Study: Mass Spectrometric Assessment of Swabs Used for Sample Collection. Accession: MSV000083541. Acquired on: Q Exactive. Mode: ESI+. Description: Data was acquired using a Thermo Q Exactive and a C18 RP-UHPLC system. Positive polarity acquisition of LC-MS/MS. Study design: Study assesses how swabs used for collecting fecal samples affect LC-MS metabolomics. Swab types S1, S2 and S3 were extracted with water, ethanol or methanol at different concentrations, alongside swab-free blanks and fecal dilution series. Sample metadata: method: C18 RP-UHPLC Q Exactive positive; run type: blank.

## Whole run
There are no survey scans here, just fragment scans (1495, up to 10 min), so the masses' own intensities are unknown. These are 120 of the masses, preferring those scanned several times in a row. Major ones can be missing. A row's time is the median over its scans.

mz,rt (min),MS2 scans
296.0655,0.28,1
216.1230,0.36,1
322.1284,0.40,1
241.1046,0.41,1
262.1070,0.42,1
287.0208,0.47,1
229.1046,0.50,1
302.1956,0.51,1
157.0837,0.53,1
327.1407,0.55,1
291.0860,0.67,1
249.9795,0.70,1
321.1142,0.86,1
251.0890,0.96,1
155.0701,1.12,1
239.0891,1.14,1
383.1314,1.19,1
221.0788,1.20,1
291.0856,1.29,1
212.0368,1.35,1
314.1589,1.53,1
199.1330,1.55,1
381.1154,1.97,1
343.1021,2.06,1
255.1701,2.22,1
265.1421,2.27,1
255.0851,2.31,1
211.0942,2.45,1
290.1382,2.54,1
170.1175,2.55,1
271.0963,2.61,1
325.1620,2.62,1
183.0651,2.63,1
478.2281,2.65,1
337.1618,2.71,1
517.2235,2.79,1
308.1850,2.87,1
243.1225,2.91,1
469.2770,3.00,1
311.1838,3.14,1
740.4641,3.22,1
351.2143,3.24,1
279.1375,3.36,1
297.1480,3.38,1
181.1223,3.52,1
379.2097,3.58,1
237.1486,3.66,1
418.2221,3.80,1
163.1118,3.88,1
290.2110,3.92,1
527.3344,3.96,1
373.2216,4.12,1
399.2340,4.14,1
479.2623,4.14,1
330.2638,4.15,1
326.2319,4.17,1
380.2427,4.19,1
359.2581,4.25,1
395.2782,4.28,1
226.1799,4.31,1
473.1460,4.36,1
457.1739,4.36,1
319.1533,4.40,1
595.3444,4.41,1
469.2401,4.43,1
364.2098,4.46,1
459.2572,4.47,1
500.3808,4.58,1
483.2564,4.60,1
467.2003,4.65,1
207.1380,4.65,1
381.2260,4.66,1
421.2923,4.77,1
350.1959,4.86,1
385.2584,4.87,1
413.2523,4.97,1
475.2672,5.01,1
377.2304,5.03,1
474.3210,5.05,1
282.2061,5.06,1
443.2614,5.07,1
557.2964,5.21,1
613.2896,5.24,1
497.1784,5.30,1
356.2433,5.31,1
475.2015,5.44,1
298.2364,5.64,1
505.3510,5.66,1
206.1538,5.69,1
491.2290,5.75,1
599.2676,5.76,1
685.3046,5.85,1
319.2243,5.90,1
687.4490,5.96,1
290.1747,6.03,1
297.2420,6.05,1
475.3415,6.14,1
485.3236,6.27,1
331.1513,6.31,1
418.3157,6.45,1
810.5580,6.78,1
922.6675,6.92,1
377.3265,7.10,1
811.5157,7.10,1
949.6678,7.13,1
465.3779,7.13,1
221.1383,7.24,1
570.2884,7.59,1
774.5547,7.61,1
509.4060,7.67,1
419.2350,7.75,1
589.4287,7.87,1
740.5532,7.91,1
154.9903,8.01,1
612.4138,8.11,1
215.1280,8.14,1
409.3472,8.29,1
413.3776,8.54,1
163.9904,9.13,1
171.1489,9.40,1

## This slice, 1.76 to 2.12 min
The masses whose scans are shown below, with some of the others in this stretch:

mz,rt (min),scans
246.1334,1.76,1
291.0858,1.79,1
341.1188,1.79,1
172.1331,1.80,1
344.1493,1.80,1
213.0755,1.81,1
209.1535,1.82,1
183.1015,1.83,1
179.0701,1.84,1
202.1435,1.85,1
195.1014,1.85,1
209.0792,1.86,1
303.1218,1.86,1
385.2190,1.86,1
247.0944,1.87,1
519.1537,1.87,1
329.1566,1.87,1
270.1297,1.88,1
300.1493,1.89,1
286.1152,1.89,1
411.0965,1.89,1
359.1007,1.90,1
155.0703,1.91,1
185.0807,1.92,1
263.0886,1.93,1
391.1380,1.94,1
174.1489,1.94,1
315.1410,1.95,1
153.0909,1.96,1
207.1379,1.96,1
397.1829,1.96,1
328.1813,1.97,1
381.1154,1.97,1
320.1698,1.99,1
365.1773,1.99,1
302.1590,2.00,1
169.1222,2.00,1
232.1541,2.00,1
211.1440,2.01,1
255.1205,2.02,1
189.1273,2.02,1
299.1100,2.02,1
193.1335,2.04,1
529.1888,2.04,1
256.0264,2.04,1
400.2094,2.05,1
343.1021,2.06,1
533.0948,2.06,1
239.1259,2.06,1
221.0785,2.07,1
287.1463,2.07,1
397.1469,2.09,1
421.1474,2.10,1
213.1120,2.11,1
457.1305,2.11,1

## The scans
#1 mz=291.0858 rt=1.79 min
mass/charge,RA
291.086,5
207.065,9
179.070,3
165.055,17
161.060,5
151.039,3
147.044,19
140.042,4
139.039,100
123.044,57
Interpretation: Neutral formula C15H14O6 ([M+H]+); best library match epicatechin, SMILES Oc1cc(O)c2c(c1)OC(c1ccc(O)c(O)c1)C(O)C2. Could also be 3`,4,4`,5,7-Pentahydroxyflavan (Oc1cc(O)c2c(c1)OC(c1ccc(O)c(O)c1)CC2O). (Phenylpropanoids and polyketides / Flavonoids).
Peak formulas, by exact mass:
- m/z 123.044 C7H7O2+
- m/z 139.039 C7H7O3+
- m/z 147.044 C9H7O2+
- m/z 151.039 C8H7O3+
- m/z 161.060 C10H9O2+
- m/z 165.055 C9H9O3+
- m/z 179.070 C10H11O3+
- m/z 207.065 C11H11O4+
- m/z 291.086 C15H15O6+ precursor

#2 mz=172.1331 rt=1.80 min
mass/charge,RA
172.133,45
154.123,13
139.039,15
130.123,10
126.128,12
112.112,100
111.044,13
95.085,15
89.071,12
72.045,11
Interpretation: The ion is C9H18NO2+.
Peak formulas, by exact mass:
- m/z 72.045 C3H6NO+
- m/z 95.085 C7H11+
- m/z 112.112 C7H14N+
- m/z 126.128 C8H16N+
- m/z 130.123 C7H16NO+
- m/z 154.123 C9H16NO+
- m/z 172.133 C9H18NO2+ precursor

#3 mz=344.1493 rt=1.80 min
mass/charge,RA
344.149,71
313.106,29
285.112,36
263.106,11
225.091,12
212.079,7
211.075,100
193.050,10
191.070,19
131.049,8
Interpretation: Probably not a sample metabolite as such: calcium adduct ion, CaC13H26N3O5+.

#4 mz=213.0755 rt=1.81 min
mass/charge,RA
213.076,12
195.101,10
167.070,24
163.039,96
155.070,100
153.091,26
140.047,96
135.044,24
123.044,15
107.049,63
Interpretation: Likely Danielone, COc1cc(C(=O)CO)cc(OC)c1O (C10H12O5, [M+H]+). Class: Organooxygen compounds.
Chance of each structure for C10H12O5 [M+H]+:
- Danielone, COc1cc(C(=O)CO)cc(OC)c1O: 74%
- not listed: 26%
Peak formulas, by exact mass:
- m/z 107.049 C7H7O+
- m/z 123.044 C7H7O2+
- m/z 135.044 C8H7O2+ methylenedioxybenzyl or methoxybenzoyl
- m/z 140.047 C7H8O3+•
- m/z 155.070 C8H11O3+ (piece *c1cc(OC)c(O)c(OC)c1)
- m/z 163.039 C9H7O3+
- m/z 167.070 C9H11O3+
- m/z 213.076 C10H13O5+ precursor

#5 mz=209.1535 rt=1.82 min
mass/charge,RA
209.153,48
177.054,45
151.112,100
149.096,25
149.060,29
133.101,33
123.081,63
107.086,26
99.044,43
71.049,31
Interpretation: Likely formula C13H20O2 ([M+H]+, ion C13H21O2+).
Chance of each structure for C13H20O2 [M+H]+:
- CC(=O)C=CC12OC1(C)CCCC2(C)C: 11%
- 3,5,5-trimethyl-4-(3-oxobutyl)cyclohex-2-en-1-one, CC(=O)CCC1C(C)=CC(=O)CC1(C)C: 9%
- not listed: 80%
Peak formulas, by exact mass:
- m/z 71.049 C4H7O+
- m/z 99.044 C5H7O2+
- m/z 107.086 C8H11+
- m/z 133.101 C10H13+
- m/z 149.096 C10H13O+
- m/z 151.112 C10H15O+
- m/z 209.153 C13H21O2+ precursor

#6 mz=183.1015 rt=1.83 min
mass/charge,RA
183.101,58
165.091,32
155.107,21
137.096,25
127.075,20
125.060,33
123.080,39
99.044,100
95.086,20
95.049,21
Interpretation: The ion is C10H15O3+.
Peak formulas, by exact mass:
- m/z 95.049 C6H7O+
- m/z 95.086 C7H11+
- m/z 99.044 C5H7O2+
- m/z 125.060 C7H9O2+
- m/z 127.075 C7H11O2+
- m/z 137.096 C9H13O+
- m/z 155.107 C9H15O2+
- m/z 165.091 C10H13O2+
- m/z 183.101 C10H15O3+ precursor

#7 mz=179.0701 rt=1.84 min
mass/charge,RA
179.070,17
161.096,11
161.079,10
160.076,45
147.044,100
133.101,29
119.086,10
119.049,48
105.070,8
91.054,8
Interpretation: Tentatively Methyl 4-hydroxycinnamate, COC(=O)C=Cc1ccc(O)cc1 or a related isomer (C10H10O3, [M+H]+).
Chance of each structure for C10H10O3 [M+H]+:
- Methyl 4-hydroxycinnamate, COC(=O)C=Cc1ccc(O)cc1: 39%
- Coniferyl aldehyde, COc1cc(C=CC=O)ccc1O: 7%
- not listed: 54%
Peak formulas, by exact mass:
- m/z 91.054 C7H7+
- m/z 105.070 C8H9+
- m/z 119.049 C8H7O+
- m/z 147.044 C9H7O2+
- m/z 179.070 C10H11O3+ precursor

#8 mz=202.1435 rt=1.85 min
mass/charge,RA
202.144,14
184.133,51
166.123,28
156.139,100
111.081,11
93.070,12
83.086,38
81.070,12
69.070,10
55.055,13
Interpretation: Likely formula C10H19NO3 ([M+H]+, ion C10H20NO3+). Class: Carboxylic acids and derivatives.
Peak formulas, by exact mass:
- m/z 55.055 C4H7+
- m/z 69.070 C5H9+
- m/z 81.070 C6H9+
- m/z 83.086 C6H11+
- m/z 93.070 C7H9+
- m/z 111.081 C7H11O+
- m/z 156.139 C9H18NO+
- m/z 166.123 C10H16NO+
- m/z 184.133 C10H18NO2+
- m/z 202.144 C10H20NO3+ precursor

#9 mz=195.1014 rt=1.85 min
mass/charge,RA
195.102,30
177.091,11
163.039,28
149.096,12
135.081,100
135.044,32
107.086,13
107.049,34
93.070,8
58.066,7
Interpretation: The ion is C11H15O3+.
Peak formulas, by exact mass:
- m/z 93.070 C7H9+
- m/z 107.049 C7H7O+
- m/z 107.086 C8H11+
- m/z 135.044 C8H7O2+
- m/z 135.081 C9H11O+
- m/z 149.096 C10H13O+
- m/z 177.091 C11H13O2+
- m/z 195.102 C11H15O3+ precursor

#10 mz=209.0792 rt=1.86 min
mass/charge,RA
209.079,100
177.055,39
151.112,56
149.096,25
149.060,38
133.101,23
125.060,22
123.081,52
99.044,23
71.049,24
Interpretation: Low-mass fragments fit 149.096 C10H13O+, 133.101 C10H13+, 125.060 C7H9O2+, 99.044 C5H7O2+, 71.049 C4H7O+. No confident formula. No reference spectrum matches.

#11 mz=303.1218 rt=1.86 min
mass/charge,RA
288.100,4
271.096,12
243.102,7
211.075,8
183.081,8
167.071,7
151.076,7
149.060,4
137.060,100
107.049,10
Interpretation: The ion is C17H19O5+.
Chance of each structure for C17H18O5 [M+H]+:
- COc1cc(C2Oc3cc(OC)c(O)cc3C2C)ccc1O: 9%
- Griffithane D, COC1=CC(=O)C(CCCc2ccc(O)c(OC)c2)=CC1=O: 8%
- COC1=CC(=O)C(C(C)Cc2ccc(OC)c(O)c2)=CC1=O: 5%
- not listed: 78%
Peak formulas, by exact mass:
- m/z 107.049 C7H7O+
- m/z 137.060 C8H9O2+
- m/z 151.076 C9H11O2+
- m/z 167.071 C9H11O3+
- m/z 183.081 C13H11O+
- m/z 211.075 C14H11O2+
- m/z 243.102 C15H15O3+
- m/z 271.096 C16H15O4+

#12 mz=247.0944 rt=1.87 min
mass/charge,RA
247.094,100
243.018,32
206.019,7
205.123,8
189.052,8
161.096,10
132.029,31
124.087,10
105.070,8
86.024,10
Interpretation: Ion formula probably C12H16NaO4+. A better scan would help confirm this.

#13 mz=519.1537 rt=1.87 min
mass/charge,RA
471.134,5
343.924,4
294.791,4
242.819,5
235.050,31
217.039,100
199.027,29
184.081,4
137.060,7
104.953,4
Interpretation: Formula candidates: C23H27N4O8S+, score 0.15. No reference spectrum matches.

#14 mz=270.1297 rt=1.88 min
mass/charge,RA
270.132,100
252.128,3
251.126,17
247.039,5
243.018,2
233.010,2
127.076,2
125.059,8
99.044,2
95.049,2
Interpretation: Low-mass fragments fit 99.044 C5H7O2+. No confident formula. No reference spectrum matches.

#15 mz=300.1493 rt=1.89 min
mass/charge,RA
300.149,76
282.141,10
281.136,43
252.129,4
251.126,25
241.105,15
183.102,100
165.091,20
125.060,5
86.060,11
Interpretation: Likely formula C13H24O6 ([M+Na]+, ion C13H24NaO6+). The selected precursor is its M+1 isotope peak.

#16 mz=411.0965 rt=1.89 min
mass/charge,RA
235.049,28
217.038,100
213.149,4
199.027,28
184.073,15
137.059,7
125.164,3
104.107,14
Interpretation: Formula candidates: C16H19N4O7S+, score 0.71. Top candidate: [M+H]+ of C16H18N4O7S. If C16H19N4O7S+: fragments: 199.027 C5H11O6S+, 137.059 C8H9O2+. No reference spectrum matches.

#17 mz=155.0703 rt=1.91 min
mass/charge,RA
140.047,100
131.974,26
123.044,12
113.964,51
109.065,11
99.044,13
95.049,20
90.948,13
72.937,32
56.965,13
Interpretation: Likely formula C8H10O3 ([M+H]+, ion C8H11O3+). Class: Phenols.
Chance of each structure for C8H10O3 [M+H]+:
- Syringol, COc1cccc(OC)c1O: 24%
- 2,5-Dimethoxyphenol, COc1ccc(OC)c(O)c1: 6%
- 2,4-Dimethoxyphenol, COc1ccc(O)c(OC)c1: 4%
- not listed: 66%
Peak formulas, by exact mass:
- m/z 95.049 C6H7O+
- m/z 99.044 C5H7O2+
- m/z 109.065 C7H9O+
- m/z 123.044 C7H7O2+
- m/z 140.047 C7H8O3+•

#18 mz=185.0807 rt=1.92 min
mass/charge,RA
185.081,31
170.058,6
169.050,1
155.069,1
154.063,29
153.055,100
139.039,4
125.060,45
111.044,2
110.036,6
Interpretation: C9H12O4, seen as [M+H]+. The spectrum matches 3,4,5-Trimethoxyphenol, COc1cc(O)cc(OC)c1OC (MSI level 2).
Peak formulas, by exact mass:
- m/z 111.044 C6H7O2+
- m/z 125.060 C7H9O2+
- m/z 139.039 C7H7O3+
- m/z 153.055 C8H9O3+
- m/z 154.063 C8H10O3+•
- m/z 185.081 C9H13O4+ precursor

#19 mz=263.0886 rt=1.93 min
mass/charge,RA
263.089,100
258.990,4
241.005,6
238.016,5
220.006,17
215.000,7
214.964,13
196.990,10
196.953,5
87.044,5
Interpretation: Low-mass fragments fit 87.044 C4H7O2+. No confident formula. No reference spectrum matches.

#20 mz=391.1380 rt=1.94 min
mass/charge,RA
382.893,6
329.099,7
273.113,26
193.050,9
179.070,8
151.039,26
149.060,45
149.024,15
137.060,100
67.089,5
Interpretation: Ion formula probably C20H23O8+.
Peak formulas, by exact mass:
- m/z 137.060 C8H9O2+
- m/z 149.024 C8H5O3+
- m/z 149.060 C9H9O2+
- m/z 151.039 C8H7O3+
- m/z 179.070 C10H11O3+
- m/z 193.050 C10H9O4+
- m/z 273.113 C16H17O4+

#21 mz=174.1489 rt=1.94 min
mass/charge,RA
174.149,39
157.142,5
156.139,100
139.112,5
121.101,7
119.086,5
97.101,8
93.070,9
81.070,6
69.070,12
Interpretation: Tentatively 9-aminononanoic acid, NCCCCCCCCC(=O)O (C9H19NO2, [M+H]+).
Chance of each structure for C9H19NO2 [M+H]+:
- 9-aminononanoic acid, NCCCCCCCCC(=O)O: 66%
- not listed: 34%
Peak formulas, by exact mass:
- m/z 69.070 C5H9+
- m/z 81.070 C6H9+
- m/z 93.070 C7H9+
- m/z 97.101 C7H13+
- m/z 121.101 C9H13+
- m/z 139.112 C9H15O+
- m/z 156.139 C9H18NO+
- m/z 174.149 C9H20NO2+ precursor

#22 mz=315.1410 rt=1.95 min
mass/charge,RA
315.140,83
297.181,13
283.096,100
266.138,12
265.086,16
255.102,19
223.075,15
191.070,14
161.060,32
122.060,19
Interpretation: Low-mass fragments fit 122.060 C7H8NO+. No confident formula. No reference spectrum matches.

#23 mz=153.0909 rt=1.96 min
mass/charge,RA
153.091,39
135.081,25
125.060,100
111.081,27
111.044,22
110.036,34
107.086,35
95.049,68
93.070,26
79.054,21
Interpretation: The ion is C9H13O2+.
Peak formulas, by exact mass:
- m/z 79.054 C6H7+
- m/z 93.070 C7H9+
- m/z 95.049 C6H7O+
- m/z 107.086 C8H11+
- m/z 110.036 C6H6O2+•
- m/z 111.044 C6H7O2+
- m/z 111.081 C7H11O+
- m/z 125.060 C7H9O2+
- m/z 135.081 C9H11O+
- m/z 153.091 C9H13O2+ precursor

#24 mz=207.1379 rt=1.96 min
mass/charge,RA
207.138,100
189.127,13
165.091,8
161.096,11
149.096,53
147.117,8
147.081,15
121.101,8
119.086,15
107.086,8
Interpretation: Likely formula C13H18O2 ([M+H]+, ion C13H19O2+).
Chance of each structure for C13H18O2 [M+H]+:
- 4-Oxo-b-ionone, CC(=O)C=CC1=C(C)C(=O)CCC1(C)C: 7%
- CC1=CCC2(O1)C(C)=CC(=O)CC2(C)C: 6%
- 3,5,5-trimethyl-4-[(E)-3-oxobut-1-enyl]cyclohex-3-en-1-one, CC(=O)C=CC1=C(C)CC(=O)CC1(C)C: 5%
- not listed: 82%
Peak formulas, by exact mass:
- m/z 107.086 C8H11+
- m/z 119.086 C9H11+
- m/z 121.101 C9H13+
- m/z 147.081 C10H11O+
- m/z 147.117 C11H15+
- m/z 149.096 C10H13O+
- m/z 161.096 C11H13O+
- m/z 165.091 C10H13O2+
- m/z 189.127 C13H17O+
- m/z 207.138 C13H19O2+ precursor

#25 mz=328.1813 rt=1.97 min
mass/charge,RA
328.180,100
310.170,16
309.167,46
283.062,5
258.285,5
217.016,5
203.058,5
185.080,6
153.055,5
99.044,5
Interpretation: Low-mass fragments fit 99.044 C5H7O2+. No confident formula. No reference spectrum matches.

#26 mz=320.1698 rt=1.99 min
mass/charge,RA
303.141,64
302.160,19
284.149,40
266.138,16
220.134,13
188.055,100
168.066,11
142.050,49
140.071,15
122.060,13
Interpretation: Likely formula C14H25NO7 ([M+H]+, ion C14H26NO7+).
Peak formulas, by exact mass:
- m/z 122.060 C7H8NO+
- m/z 140.071 C7H10NO2+
- m/z 142.050 C6H8NO3+
- m/z 168.066 C8H10NO3+
- m/z 188.055 C7H10NO5+
- m/z 220.134 C13H18NO2+
- m/z 266.138 C14H20NO4+
- m/z 284.149 C14H22NO5+
- m/z 302.160 C14H24NO6+

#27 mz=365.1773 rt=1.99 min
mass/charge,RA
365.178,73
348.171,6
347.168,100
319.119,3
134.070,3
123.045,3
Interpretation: Mass differences fit H2O to 347.168. Formula candidates: C14H30NaO9+, score 0.17. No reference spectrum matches.

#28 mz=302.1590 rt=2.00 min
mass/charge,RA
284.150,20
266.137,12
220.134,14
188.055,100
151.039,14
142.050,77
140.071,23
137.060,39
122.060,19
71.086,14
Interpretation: Appears at about the same time as scan 26, and together they fit one molecule, C14H25NO7, as [M+H]+ there and [M+H-H2O]+ here. So this ion is probably C14H24NO6+.
Peak formulas, by exact mass:
- m/z 71.086 C5H11+
- m/z 122.060 C7H8NO+
- m/z 137.060 C8H9O2+
- m/z 140.071 C7H10NO2+
- m/z 142.050 C6H8NO3+
- m/z 151.039 C8H7O3+
- m/z 188.055 C7H10NO5+
- m/z 220.134 C13H18NO2+
- m/z 284.150 C14H22NO5+

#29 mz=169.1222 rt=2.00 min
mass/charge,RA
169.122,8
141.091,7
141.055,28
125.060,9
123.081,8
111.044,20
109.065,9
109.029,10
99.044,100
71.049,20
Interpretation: Likely formula C10H16O2 ([M+H]+, ion C10H17O2+).
Peak formulas, by exact mass:
- m/z 71.049 C4H7O+
- m/z 99.044 C5H7O2+
- m/z 109.065 C7H9O+
- m/z 111.044 C6H7O2+
- m/z 125.060 C7H9O2+
- m/z 141.091 C8H13O2+
- m/z 169.122 C10H17O2+ precursor

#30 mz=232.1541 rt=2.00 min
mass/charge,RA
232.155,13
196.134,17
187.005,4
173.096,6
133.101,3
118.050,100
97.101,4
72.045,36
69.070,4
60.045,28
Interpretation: The ion is C11H22NO4+.
Peak formulas, by exact mass:
- m/z 60.045 C2H6NO+
- m/z 72.045 C3H6NO+
- m/z 118.050 C4H8NO3+
- m/z 196.134 C11H18NO2+
- m/z 232.155 C11H22NO4+ precursor

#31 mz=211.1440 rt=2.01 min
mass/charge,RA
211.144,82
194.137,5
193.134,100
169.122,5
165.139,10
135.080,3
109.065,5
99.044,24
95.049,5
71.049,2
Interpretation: Likely formula C11H18N2O2 ([M+H]+, ion C11H19N2O2+).
Chance of each structure for C11H18N2O2 [M+H]+:
- 8-(1H-imidazol-5-yl)octanoic acid, O=C(O)CCCCCCCc1cnc[nH]1: 49%
- not listed: 51%
Peak formulas, by exact mass:
- m/z 95.049 C6H7O+
- m/z 99.044 C5H7O2+
- m/z 109.065 C7H9O+
- m/z 165.139 C10H17N2+
- m/z 169.122 C10H17O2+
- m/z 193.134 C11H17N2O+
- m/z 211.144 C11H19N2O2+ precursor

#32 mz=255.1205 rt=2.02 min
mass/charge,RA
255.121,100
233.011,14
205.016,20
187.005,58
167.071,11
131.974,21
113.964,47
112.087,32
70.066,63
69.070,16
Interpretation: Low-mass fragments fit 112.087 C5H10N3+, 70.066 C4H8N+, 69.070 C5H9+. No confident formula. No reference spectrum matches.

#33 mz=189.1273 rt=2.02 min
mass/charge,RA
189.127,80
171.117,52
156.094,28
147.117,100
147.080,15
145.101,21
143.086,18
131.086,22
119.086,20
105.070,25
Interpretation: Comes out with scan 24, and together they fit one molecule, C13H18O2, as [M+H]+ there and [M+H-H2O]+ here. So this ion is probably C13H17O+.
Peak formulas, by exact mass:
- m/z 105.070 C8H9+
- m/z 119.086 C9H11+
- m/z 131.086 C10H11+
- m/z 143.086 C11H11+
- m/z 145.101 C11H13+
- m/z 147.080 C10H11O+
- m/z 147.117 C11H15+
- m/z 156.094 C12H12+•
- m/z 171.117 C13H15+
- m/z 189.127 C13H17O+ precursor

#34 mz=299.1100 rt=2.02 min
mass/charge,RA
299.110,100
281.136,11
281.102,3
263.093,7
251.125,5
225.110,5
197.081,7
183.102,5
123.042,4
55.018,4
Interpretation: Mass differences fit C2H2O3 to 225.110. Low-mass fragments fit 55.018 C3H3O+. No confident formula. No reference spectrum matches.

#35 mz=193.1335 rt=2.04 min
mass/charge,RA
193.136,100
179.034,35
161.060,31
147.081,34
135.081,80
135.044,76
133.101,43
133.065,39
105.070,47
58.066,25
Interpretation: Low-mass fragments fit 135.081 C9H11O+, 133.101 C10H13+, 105.070 C8H9+, 58.066 C3H8N+. No confident formula. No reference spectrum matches.

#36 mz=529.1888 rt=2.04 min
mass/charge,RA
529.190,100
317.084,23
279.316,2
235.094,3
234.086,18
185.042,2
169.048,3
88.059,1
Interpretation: Likely formula C22H34O13 ([M+Na]+, ion C22H34NaO13+).
Peak formulas, by exact mass:
- m/z 169.048 C6H10NaO4+
- m/z 185.042 C6H10NaO5+
- m/z 234.086 C11H15NaO4+•
- m/z 235.094 C11H16NaO4+
- m/z 317.084 C11H18NaO9+
- m/z 529.190 C22H34NaO13+ precursor

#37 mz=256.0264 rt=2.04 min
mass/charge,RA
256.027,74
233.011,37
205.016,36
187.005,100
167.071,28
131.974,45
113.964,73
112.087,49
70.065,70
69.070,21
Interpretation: Probably not a sample metabolite as such: iron adduct ion, FeC9H14NO4+.

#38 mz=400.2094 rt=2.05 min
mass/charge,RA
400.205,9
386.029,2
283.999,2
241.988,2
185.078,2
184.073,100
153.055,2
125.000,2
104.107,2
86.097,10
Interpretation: A weak lead: LPC 8:0;O, C16H34NO8P, [M+H]+.
Peak formulas, by exact mass:
- m/z 86.097 C5H12N+
- m/z 184.073 C5H15NO4P+
- m/z 400.205 C16H35NO8P+ precursor

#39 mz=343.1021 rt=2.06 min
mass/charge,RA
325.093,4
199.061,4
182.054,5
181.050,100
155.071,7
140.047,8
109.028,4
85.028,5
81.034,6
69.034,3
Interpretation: Tentatively COc1cc(C(=O)OCC2OC(O)C(O)C(O)C2O)cc(OC)c1O or a related isomer (C15H20O10, [M+H-H2O]+). Class: Tannins.
Chance of each structure for C15H20O10 [M+H-H2O]+:
- COc1cc(C(=O)OCC2OC(O)C(O)C(O)C2O)cc(OC)c1O: 41%
- Benzoic acid + 1O, 2MeO, O-Hex, COc1cc(C(=O)OC2OC(CO)C(O)C(O)C2O)cc(OC)c1O: 5%
- not listed: 54%
Peak formulas, by exact mass:
- m/z 81.034 C5H5O+
- m/z 85.028 C4H5O2+
- m/z 155.071 C8H11O3+
- m/z 181.050 C9H9O4+

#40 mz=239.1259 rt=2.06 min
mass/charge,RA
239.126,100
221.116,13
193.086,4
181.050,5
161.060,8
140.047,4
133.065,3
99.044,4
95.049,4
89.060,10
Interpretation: Likely formula C11H20O4 ([M+Na]+, ion C11H20NaO4+). A better scan would help confirm this.
Peak formulas, by exact mass:
- m/z 89.060 C4H9O2+
- m/z 95.049 C6H7O+
- m/z 99.044 C5H7O2+
- m/z 133.065 C9H9O+
- m/z 221.116 C11H18NaO3+
- m/z 239.126 C11H20NaO4+ precursor

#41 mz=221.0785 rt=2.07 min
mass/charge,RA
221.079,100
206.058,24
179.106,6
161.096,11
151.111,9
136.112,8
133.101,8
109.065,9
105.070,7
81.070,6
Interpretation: Ion formula probably C10H14NaO4+. A better scan would help confirm this.

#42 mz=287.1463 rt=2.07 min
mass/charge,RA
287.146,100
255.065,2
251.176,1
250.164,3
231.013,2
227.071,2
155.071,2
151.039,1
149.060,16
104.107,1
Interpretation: Low-mass fragments fit 104.107 C5H14NO+. No confident formula. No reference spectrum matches.

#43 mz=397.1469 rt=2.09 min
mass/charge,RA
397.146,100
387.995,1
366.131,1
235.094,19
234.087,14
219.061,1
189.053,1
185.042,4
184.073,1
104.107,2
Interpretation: Tentatively Dihydrosyringin, COc1cc(CCCO)cc(OC)c1OC1OC(CO)C(O)C(O)C1O or a related isomer (C17H26O9, [M+Na]+). Class: Organooxygen compounds.
Peak formulas, by exact mass:
- m/z 185.042 C6H10NaO5+
- m/z 234.087 C11H15NaO4+•
- m/z 235.094 C11H16NaO4+
- m/z 397.146 C17H26NaO9+ precursor

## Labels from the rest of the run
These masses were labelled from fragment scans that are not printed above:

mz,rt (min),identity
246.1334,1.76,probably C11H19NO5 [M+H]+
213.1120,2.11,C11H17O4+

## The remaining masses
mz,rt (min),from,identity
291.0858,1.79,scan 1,"putatively epicatechin or an isomer, C15H14O6 [M+H]+"
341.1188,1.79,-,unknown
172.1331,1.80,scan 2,C9H18NO2+
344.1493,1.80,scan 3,probably a calcium adduct ion
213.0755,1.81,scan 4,"likely Danielone, C10H12O5 [M+H]+"
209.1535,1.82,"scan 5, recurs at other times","probably C13H20O2 [M+H]+ (perhaps background, or a peak's tail)"
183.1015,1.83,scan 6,C10H15O3+
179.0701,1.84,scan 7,"tentatively Methyl 4-hydroxycinnamate or an isomer, C10H10O3 [M+H]+"
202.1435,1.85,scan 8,probably C10H19NO3 [M+H]+
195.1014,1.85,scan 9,C11H15O3+
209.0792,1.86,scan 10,unknown
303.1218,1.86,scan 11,C17H19O5+
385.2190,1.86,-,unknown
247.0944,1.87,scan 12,tentatively C12H16NaO4+
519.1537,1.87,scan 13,unknown
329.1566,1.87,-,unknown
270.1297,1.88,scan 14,unknown
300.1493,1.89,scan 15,perhaps an isotope peak of C13H24NaO6+
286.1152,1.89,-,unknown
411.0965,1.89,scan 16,unknown
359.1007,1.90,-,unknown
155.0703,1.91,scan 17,probably C8H10O3 [M+H]+
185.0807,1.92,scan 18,"putatively 3,4,5-Trimethoxyphenol, C9H12O4 [M+H]+"
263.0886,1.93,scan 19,unknown
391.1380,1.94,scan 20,tentatively C20H23O8+
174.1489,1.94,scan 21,"tentatively 9-aminononanoic acid, C9H19NO2 [M+H]+"
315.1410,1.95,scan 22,unknown
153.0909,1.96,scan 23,C9H13O2+
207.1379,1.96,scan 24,probably C13H18O2 [M+H]+
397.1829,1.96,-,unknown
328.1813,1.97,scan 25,unknown
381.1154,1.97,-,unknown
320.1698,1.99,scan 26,probably C14H25NO7 [M+H]+
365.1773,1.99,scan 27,unknown
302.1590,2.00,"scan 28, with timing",probably [M+H-H2O]+ of the molecule that gives 320.1698 (C14H25NO7)
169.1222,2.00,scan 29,probably C10H16O2 [M+H]+
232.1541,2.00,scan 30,C11H22NO4+
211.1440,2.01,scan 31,probably C11H18N2O2 [M+H]+
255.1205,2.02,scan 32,unknown
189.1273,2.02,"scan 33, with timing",probably [M+H-H2O]+ of the molecule that gives 207.1379 (C13H18O2)
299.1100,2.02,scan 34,unknown
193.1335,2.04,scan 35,unknown
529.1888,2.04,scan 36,probably C22H34O13 [M+Na]+
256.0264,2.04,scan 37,probably an iron adduct ion
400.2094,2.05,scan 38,"tentatively LPC 8:0;O, C16H34NO8P [M+H]+"
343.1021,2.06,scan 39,"tentatively COc1cc(C(=O)OCC2OC(O)C(O)C(O)C2O)cc(OC)c1O or an isomer, C15H20O10 [M+H-H2O]+"
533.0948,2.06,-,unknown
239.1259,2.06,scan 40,probably C11H20O4 [M+Na]+
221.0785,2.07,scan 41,tentatively C10H14NaO4+
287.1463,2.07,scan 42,unknown
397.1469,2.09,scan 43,"tentatively Dihydrosyringin or an isomer, C17H26O9 [M+Na]+"
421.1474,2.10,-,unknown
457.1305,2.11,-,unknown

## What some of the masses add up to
- At 1.96 min, 2 masses probably come from one molecule, C13H18O2: 207.1379 [M+H]+ and 189.1273 [M+H-H2O]+.
- At 1.99 min, 2 masses probably come from one molecule, C14H25NO7: 320.1698 [M+H]+ and 302.1590 [M+H-H2O]+.